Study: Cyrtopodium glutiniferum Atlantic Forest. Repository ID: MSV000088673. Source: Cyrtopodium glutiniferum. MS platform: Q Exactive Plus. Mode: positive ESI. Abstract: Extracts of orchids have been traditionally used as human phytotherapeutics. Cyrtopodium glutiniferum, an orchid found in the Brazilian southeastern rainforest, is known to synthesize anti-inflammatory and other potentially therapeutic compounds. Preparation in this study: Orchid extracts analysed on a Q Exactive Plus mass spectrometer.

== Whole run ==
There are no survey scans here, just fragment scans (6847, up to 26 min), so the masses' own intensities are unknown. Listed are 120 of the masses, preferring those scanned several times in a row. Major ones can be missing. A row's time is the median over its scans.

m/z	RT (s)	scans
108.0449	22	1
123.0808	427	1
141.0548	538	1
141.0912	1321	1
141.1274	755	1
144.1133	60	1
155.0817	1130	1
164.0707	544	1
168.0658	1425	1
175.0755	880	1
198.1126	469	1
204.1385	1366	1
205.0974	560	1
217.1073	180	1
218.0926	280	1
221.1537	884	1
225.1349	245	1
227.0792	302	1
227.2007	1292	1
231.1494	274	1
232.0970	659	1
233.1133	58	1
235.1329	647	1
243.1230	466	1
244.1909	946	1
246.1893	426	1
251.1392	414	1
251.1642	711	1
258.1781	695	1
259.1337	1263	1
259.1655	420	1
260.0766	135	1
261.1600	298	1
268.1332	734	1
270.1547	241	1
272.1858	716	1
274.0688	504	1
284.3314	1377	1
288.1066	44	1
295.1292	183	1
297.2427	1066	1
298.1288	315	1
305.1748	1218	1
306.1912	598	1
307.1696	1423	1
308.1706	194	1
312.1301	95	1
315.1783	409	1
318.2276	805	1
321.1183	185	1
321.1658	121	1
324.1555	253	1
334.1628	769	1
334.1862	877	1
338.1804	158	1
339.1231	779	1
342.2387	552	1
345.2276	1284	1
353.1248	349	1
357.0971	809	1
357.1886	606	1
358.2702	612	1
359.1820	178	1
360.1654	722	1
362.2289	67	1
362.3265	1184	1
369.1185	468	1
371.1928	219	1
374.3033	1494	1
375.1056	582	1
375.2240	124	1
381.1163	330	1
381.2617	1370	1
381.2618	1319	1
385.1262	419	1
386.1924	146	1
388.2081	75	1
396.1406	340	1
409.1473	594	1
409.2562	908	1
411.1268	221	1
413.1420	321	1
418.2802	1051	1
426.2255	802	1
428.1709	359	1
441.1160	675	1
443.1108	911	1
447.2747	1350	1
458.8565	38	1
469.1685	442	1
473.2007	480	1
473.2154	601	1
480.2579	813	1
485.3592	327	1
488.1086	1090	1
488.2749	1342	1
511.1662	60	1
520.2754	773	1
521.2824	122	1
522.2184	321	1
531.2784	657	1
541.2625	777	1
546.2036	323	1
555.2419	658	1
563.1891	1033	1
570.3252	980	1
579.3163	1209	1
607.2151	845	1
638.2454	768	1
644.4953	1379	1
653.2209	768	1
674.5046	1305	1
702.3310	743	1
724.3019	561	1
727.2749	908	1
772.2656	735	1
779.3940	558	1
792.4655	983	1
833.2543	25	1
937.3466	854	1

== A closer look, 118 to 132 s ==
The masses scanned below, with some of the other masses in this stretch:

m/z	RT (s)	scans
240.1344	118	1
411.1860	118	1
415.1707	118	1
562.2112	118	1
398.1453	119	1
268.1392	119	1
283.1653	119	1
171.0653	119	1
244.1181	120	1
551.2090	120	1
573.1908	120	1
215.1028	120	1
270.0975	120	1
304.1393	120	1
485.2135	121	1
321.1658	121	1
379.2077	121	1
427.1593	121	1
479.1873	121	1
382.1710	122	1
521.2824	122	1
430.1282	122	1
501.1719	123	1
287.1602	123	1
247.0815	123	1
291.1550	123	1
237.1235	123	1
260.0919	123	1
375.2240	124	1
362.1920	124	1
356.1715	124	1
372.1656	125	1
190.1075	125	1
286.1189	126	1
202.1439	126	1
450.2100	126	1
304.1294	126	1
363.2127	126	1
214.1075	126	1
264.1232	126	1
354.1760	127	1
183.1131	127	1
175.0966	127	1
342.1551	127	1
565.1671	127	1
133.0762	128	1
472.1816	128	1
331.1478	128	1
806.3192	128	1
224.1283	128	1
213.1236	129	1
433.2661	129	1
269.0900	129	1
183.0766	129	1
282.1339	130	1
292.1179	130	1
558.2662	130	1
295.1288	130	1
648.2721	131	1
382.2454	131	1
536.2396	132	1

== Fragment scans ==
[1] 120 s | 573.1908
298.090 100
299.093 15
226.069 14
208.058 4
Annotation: C22H34N2NaO14+; most likely C11H17NO7 as [2M+Na]+. No structure assigned. This ion alone may not settle the call.

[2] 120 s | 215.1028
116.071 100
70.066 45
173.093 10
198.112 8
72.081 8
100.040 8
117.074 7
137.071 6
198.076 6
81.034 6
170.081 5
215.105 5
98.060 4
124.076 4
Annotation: Assigned product ions: 173.093 C7H13N2O3+, 116.071 C5H10NO2+, 70.066 C4H8N+. Tentatively 1-(2-acetamidoacetyl)pyrrolidine-2-carboxylic acid, CC(=O)NCC(=O)N1CCCC1C(=O)O or a related isomer (C9H14N2O4, [M+H]+). Likely class: Carboxylic acids and derivatives.
Ranked candidates for C9H14N2O4 [M+H]+: 0.37 1-(2-acetamidoacetyl)pyrrolidine-2-carboxylic acid, CC(=O)NCC(=O)N1CCCC1C(=O)O | 0.63 something else

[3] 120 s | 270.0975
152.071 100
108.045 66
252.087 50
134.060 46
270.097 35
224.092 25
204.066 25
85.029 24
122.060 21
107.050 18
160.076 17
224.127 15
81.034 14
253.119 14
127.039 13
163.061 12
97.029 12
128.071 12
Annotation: Assigned ions: 252.087 C12H14NO5+, 224.092 C11H14NO4+, 204.066 C11H10NO3+, 152.071 C8H10NO2+, 134.060 C8H8NO+, 108.045 C6H6NO+. Composition C12H16NO6+; not identified further.

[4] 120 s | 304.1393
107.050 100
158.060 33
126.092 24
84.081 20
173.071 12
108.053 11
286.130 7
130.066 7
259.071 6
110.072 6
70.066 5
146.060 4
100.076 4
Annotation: Assigned product ions: 158.060 C10H8NO+, 126.092 C7H12NO+, 107.050 C7H7O+. Composition C13H22NO7+; not identified further.

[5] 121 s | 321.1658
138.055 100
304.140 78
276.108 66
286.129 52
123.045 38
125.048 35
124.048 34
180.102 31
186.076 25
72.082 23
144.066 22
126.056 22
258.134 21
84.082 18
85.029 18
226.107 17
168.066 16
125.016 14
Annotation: Precursor loses NH3 to 304.140, H2O + NH3 to 286.129, C2H7N to 276.108. Assigned ions: 304.140 C13H22NO7+, 138.055 C7H8NO2+. Tentative composition C13H25N2O7+.
Ranked candidates for C13H24N2O7 [M+H]+: 0.05 CCCC(OC1OC(CO)C(O)C(O)C1NC(C)=O)C(N)=O | 0.04 CC(=O)NC1C(OCCCCC(N)=O)OC(CO)C(O)C1O | 0.04 CC(=O)NC1C(OC(C)C(N)C(C)=O)OC(CO)C(O)C1O | 0.04 CNC(COC1OC(CO)C(O)C(O)C1NC(C)=O)C(C)=O | 0.83 something else

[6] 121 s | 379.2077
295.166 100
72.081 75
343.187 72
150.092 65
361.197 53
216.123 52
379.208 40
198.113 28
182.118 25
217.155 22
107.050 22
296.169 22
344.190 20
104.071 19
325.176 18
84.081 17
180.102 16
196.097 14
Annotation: Peaks explained: 295.166 C15H23N2O4+, 216.123 C10H18NO4+, 198.113 C10H16NO3+, 182.118 C10H16NO2+, 150.092 C9H12NO+, 72.081 C4H10N+. C16H31N2O8+; most likely C16H30N2O8 as [M+H]+. No structure assigned. Likely class: Carboxylic acids and derivatives.
Ranked candidates for C16H30N2O8 [M+H]+: 0.12 CC(C)C(NC(=O)C(NCC(=O)C(O)C(O)C(O)CO)C(C)C)C(=O)O (in silico) | 0.04 CC(C)C(NC(=O)C(NCC1(O)OC(CO)C(O)C1O)C(C)C)C(=O)O (in silico) | 0.84 something else

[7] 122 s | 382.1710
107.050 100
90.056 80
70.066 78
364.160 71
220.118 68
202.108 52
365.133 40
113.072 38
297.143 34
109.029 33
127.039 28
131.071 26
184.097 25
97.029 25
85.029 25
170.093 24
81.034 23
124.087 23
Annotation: Assigned ions: 220.118 C9H18NO5+, 107.050 C7H7O+, 90.056 C3H8NO2+, 70.066 C4H8N+. C15H28NO10+; most likely C15H27NO10 as [M+H]+. No structure assigned.

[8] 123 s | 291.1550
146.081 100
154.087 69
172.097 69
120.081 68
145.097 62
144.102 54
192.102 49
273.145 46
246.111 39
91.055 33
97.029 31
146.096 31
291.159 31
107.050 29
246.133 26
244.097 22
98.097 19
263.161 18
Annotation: Possibly a dimer of the ion at 146.081. Precursor loses H2O to 273.145, CO to 263.161, CH3NO to 246.133, C6H10O4 to 145.097. Low-mass fragments fit 172.097 C8H14NO3+, 154.087 C8H12NO2+, 145.097 C6H13N2O2+, 144.102 C7H14NO2+, 120.081 C8H10N+.

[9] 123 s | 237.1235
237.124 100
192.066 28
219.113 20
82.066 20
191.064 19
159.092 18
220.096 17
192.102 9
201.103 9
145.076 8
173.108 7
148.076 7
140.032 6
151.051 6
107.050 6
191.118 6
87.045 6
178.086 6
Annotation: Assigned product ions: 219.113 C12H15N2O2+, 192.066 C10H10NO3+, 82.066 C5H8N+. Composition C12H17N2O3+; not identified further.

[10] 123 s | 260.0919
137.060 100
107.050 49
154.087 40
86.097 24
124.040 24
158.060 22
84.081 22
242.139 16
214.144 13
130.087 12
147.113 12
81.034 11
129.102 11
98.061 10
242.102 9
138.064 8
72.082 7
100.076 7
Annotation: Assigned ions: 137.060 C8H9O2+, 124.040 C6H6NO2+, 107.050 C7H7O+. C14H14NO4+; most likely C14H13NO4 as [M+H]+. No structure assigned.

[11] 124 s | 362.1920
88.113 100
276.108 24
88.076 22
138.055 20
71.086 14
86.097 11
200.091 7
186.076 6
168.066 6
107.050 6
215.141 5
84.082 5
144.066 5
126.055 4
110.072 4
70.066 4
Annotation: Tentative composition C15H28N3O7+. This ion alone may not settle the call.

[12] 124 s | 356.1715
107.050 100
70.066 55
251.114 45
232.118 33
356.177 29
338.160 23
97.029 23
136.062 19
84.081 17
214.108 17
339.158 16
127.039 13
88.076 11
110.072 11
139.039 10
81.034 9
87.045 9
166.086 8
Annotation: Low-mass fragments fit 136.062 C5H6N5+, 127.039 C6H7O3+, 107.050 C7H7O+, 97.029 C5H5O2+, 84.081 C5H10N+.

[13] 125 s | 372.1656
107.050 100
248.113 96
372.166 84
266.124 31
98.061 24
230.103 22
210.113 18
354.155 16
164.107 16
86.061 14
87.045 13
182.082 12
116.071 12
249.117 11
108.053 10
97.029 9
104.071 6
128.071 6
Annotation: Fragments: 266.124 C10H20NO7+, 248.113 C10H18NO6+, 107.050 C7H7O+. Composition C17H26NO8+; not identified further.

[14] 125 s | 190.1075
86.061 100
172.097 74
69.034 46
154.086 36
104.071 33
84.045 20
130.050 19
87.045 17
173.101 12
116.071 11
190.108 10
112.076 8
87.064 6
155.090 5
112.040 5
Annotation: Fragments: 172.097 C8H14NO3+, 154.086 C8H12NO2+, 104.071 C4H10NO2+, 86.061 C4H8NO+, 84.045 C4H6NO+, 69.034 C4H5O+. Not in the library, but it fragments like Hopantenic acid (CC(C)(CO)C(O)C(=O)NCCCC(=O)O) offset by -44.0262 = -C2H4O. That gives C8H15NO4 ([M+H]+). Treat the relationship as a lead only.

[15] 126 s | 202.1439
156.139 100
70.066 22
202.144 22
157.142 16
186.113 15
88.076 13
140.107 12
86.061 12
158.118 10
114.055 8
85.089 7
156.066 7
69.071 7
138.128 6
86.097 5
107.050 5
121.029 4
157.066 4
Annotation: Fragment formulas: 186.113 C9H16NO3+, 156.139 C9H18NO+, 70.066 C4H8N+. C10H20NO3+; most likely C10H19NO3 as [M+H]+. No structure assigned. Likely class: Carboxylic acids and derivatives.
Ranked candidates for C10H19NO3 [M+H]+: 0.08 CC(=O)C(C)NC(CC(C)C)C(=O)O (in silico) | 0.07 CCC(C)C(NC(C)C(C)=O)C(=O)O (in silico) | 0.85 something else

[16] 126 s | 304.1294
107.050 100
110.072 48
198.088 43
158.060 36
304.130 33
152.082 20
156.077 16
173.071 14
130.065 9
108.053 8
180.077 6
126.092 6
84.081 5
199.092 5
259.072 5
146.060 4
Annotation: Peaks explained: 110.072 C5H8N3+, 107.050 C7H7O+. C15H18N3O4+; most likely C15H17N3O4 as [M+H]+. No structure assigned. Likely class: Carboxylic acids and derivatives.

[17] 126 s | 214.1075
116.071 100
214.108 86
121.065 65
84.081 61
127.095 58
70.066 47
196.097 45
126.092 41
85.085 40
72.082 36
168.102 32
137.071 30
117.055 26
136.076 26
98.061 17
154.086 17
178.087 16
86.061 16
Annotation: Peaks explained: 196.097 C10H14NO3+, 126.092 C7H12NO+, 121.065 C8H9O+, 116.071 C5H10NO2+, 84.081 C5H10N+, 70.066 C4H8N+. Composition C10H16NO4+; not identified further.

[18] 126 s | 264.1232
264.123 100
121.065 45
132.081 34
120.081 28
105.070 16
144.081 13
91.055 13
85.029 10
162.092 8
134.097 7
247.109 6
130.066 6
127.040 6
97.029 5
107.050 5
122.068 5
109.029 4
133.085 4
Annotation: Peaks explained: 132.081 C9H10N+, 121.065 C8H9O+. Composition C14H18NO4+; not identified further.

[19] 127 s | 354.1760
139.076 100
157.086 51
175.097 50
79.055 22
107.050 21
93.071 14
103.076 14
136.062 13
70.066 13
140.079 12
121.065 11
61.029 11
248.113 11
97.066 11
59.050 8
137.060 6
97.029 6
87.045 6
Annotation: Fragments: 175.097 C8H15O4+, 157.086 C8H13O3+, 139.076 C8H11O2+, 79.055 C6H7+. C14H28NO9+; most likely C14H24O9 as [M+NH4]+. No structure assigned.
Ranked candidates for C14H24O9 [M+NH4]+: 0.09 O=C(O)CC1(O)CCC(OC2OC(CO)C(O)C(O)C2O)CC1 (in silico) | 0.09 O=C(O)CC1(OC2OC(CO)C(O)C(O)C2O)CCC(O)CC1 | 0.82 something else

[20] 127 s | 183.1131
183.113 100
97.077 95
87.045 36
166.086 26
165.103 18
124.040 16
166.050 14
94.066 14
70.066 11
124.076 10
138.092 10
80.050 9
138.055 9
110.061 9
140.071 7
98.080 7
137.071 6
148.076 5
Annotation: Assigned ions: 97.077 C5H9N2+, 87.045 C4H7O2+. Tentative composition C9H15N2O2+.

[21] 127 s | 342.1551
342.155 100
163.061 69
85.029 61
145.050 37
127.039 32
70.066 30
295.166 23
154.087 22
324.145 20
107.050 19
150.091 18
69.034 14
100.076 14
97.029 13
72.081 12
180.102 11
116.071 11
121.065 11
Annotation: Peaks explained: 163.061 C6H11O5+, 145.050 C6H9O4+, 127.039 C6H7O3+, 85.029 C4H5O2+. Composition C16H24NO7+; not identified further.

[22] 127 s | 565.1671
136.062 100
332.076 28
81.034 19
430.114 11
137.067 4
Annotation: Peaks explained: 136.062 C5H6N5+, 81.034 C5H5O+. C20H26N10O8P+; most likely C20H25N10O8P as [M+H]+. No structure assigned. Likely class: Purine nucleotides.
Ranked candidates for C20H25N10O8P [M+H]+: 0.26 dApdA, Nc1ncnc2c1ncn2C1CC(O)C(COP(=O)(O)OC2CC(n3cnc4c(N)ncnc43)OC2CO)O1 | 0.19 Nc1ncnc2c1ncn2C1CC(O)C(COP(=O)(O)OCC2OC(n3cnc4c(N)ncnc43)CC2O)O1 | 0.55 something else

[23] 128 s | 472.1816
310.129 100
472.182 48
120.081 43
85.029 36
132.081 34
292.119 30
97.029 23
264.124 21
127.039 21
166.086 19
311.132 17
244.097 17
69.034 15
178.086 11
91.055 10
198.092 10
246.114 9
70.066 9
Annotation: Assigned ions: 310.129 C15H20NO6+, 120.081 C8H10N+, 85.029 C4H5O2+. Composition C21H30NO11+; not identified further.

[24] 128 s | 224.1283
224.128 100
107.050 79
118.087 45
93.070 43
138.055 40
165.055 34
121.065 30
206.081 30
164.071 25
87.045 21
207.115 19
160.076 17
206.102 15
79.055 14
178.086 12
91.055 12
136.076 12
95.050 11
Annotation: Peaks explained: 118.087 C5H12NO2+, 107.050 C7H7O+. Composition C12H18NO3+; not identified further.

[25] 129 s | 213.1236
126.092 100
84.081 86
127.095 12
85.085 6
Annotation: Assigned ions: 126.092 C7H12NO+, 84.081 C5H10N+. Composition C10H17N2O3+; not identified further.

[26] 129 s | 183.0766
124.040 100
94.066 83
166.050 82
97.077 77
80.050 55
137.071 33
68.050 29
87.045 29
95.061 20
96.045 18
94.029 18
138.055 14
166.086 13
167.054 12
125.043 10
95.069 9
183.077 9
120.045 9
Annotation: Fragment formulas: 166.050 C8H8NO3+, 124.040 C6H6NO2+, 97.077 C5H9N2+, 94.066 C6H8N+. C8H11N2O3+; most likely C8H10N2O3 as [M+H]+. No structure assigned.

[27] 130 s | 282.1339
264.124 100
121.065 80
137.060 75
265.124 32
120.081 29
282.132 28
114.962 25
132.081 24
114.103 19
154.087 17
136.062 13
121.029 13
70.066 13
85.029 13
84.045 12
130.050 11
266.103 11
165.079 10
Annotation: Fragment formulas: 264.124 C14H18NO4+, 137.060 C8H9O2+, 121.065 C8H9O+, 120.081 C8H10N+. Composition C14H20NO5+; not identified further.
Ranked candidates for C14H19NO5 [M+H]+: 0.10 O=C(O)CCCC(NCCc1ccc(O)cc1)C(=O)O | 0.90 something else

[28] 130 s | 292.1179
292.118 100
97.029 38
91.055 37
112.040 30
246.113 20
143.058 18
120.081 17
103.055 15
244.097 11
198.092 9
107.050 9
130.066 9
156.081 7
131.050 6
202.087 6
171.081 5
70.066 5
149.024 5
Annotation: Assigned ions: 246.113 C14H16NO3+, 120.081 C8H10N+, 112.040 C5H6NO2+, 103.055 C8H7+, 97.029 C5H5O2+, 91.055 C7H7+. Tentative composition C15H18NO5+.

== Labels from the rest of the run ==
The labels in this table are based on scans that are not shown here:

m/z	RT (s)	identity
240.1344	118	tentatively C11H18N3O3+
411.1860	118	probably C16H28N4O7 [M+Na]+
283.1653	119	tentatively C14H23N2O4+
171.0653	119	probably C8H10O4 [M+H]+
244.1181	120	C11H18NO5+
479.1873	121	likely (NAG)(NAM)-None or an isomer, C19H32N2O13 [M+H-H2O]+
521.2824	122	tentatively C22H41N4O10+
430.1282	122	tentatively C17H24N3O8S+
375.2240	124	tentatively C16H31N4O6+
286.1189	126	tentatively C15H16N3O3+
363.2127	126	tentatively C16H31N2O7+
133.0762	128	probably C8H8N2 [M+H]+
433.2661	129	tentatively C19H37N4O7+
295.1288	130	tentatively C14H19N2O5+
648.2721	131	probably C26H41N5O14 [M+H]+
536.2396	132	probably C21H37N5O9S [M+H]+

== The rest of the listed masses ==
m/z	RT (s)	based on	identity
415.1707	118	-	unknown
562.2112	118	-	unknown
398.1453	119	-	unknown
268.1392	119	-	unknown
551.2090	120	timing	probably [2M+H]+ of the molecule that gives 573.1908 (C11H17NO7)
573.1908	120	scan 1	probably C11H17NO7 [2M+Na]+
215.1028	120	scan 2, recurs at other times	tentatively 1-(2-acetamidoacetyl)pyrrolidine-2-carboxylic acid or an isomer, C9H14N2O4 [M+H]+ (perhaps background, or a peak's tail)
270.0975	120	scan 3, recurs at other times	C12H16NO6+ (perhaps background, or a peak's tail)
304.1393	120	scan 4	C13H22NO7+
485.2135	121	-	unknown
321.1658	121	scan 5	tentatively C13H25N2O7+
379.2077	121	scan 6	probably C16H30N2O8 [M+H]+
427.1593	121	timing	probably [M+K]+ of the molecule that gives 411.1860 (C16H28N4O7)
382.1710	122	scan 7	probably C15H27NO10 [M+H]+
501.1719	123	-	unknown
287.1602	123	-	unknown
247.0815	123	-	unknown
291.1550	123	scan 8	unknown
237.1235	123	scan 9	C12H17N2O3+
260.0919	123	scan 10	probably C14H13NO4 [M+H]+
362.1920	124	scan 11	tentatively C15H28N3O7+
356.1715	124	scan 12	unknown
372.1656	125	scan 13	C17H26NO8+
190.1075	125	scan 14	probably C8H15NO4 [M+H]+
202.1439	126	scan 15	probably C10H19NO3 [M+H]+
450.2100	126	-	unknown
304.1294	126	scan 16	probably C15H17N3O4 [M+H]+
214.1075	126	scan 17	C10H16NO4+
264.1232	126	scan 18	C14H18NO4+
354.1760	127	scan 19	probably C14H24O9 [M+NH4]+
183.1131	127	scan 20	tentatively C9H15N2O2+
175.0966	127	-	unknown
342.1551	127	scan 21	C16H24NO7+
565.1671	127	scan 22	probably C20H25N10O8P [M+H]+
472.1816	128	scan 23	C21H30NO11+
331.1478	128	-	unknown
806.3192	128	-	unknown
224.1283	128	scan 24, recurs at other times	C12H18NO3+ (perhaps background, or a peak's tail)
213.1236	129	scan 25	C10H17N2O3+
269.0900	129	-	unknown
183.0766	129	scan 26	probably C8H10N2O3 [M+H]+
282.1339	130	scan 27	C14H20NO5+
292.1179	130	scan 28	tentatively C15H18NO5+
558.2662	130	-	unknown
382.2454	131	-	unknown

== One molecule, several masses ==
- At 118 s, 2 masses probably come from one molecule, C16H28N4O7: 411.1860 [M+Na]+ and 427.1593 [M+K]+.
- At 120 s, 2 masses probably come from one molecule, C11H17NO7: 573.1908 [2M+Na]+ and 551.2090 [2M+H]+.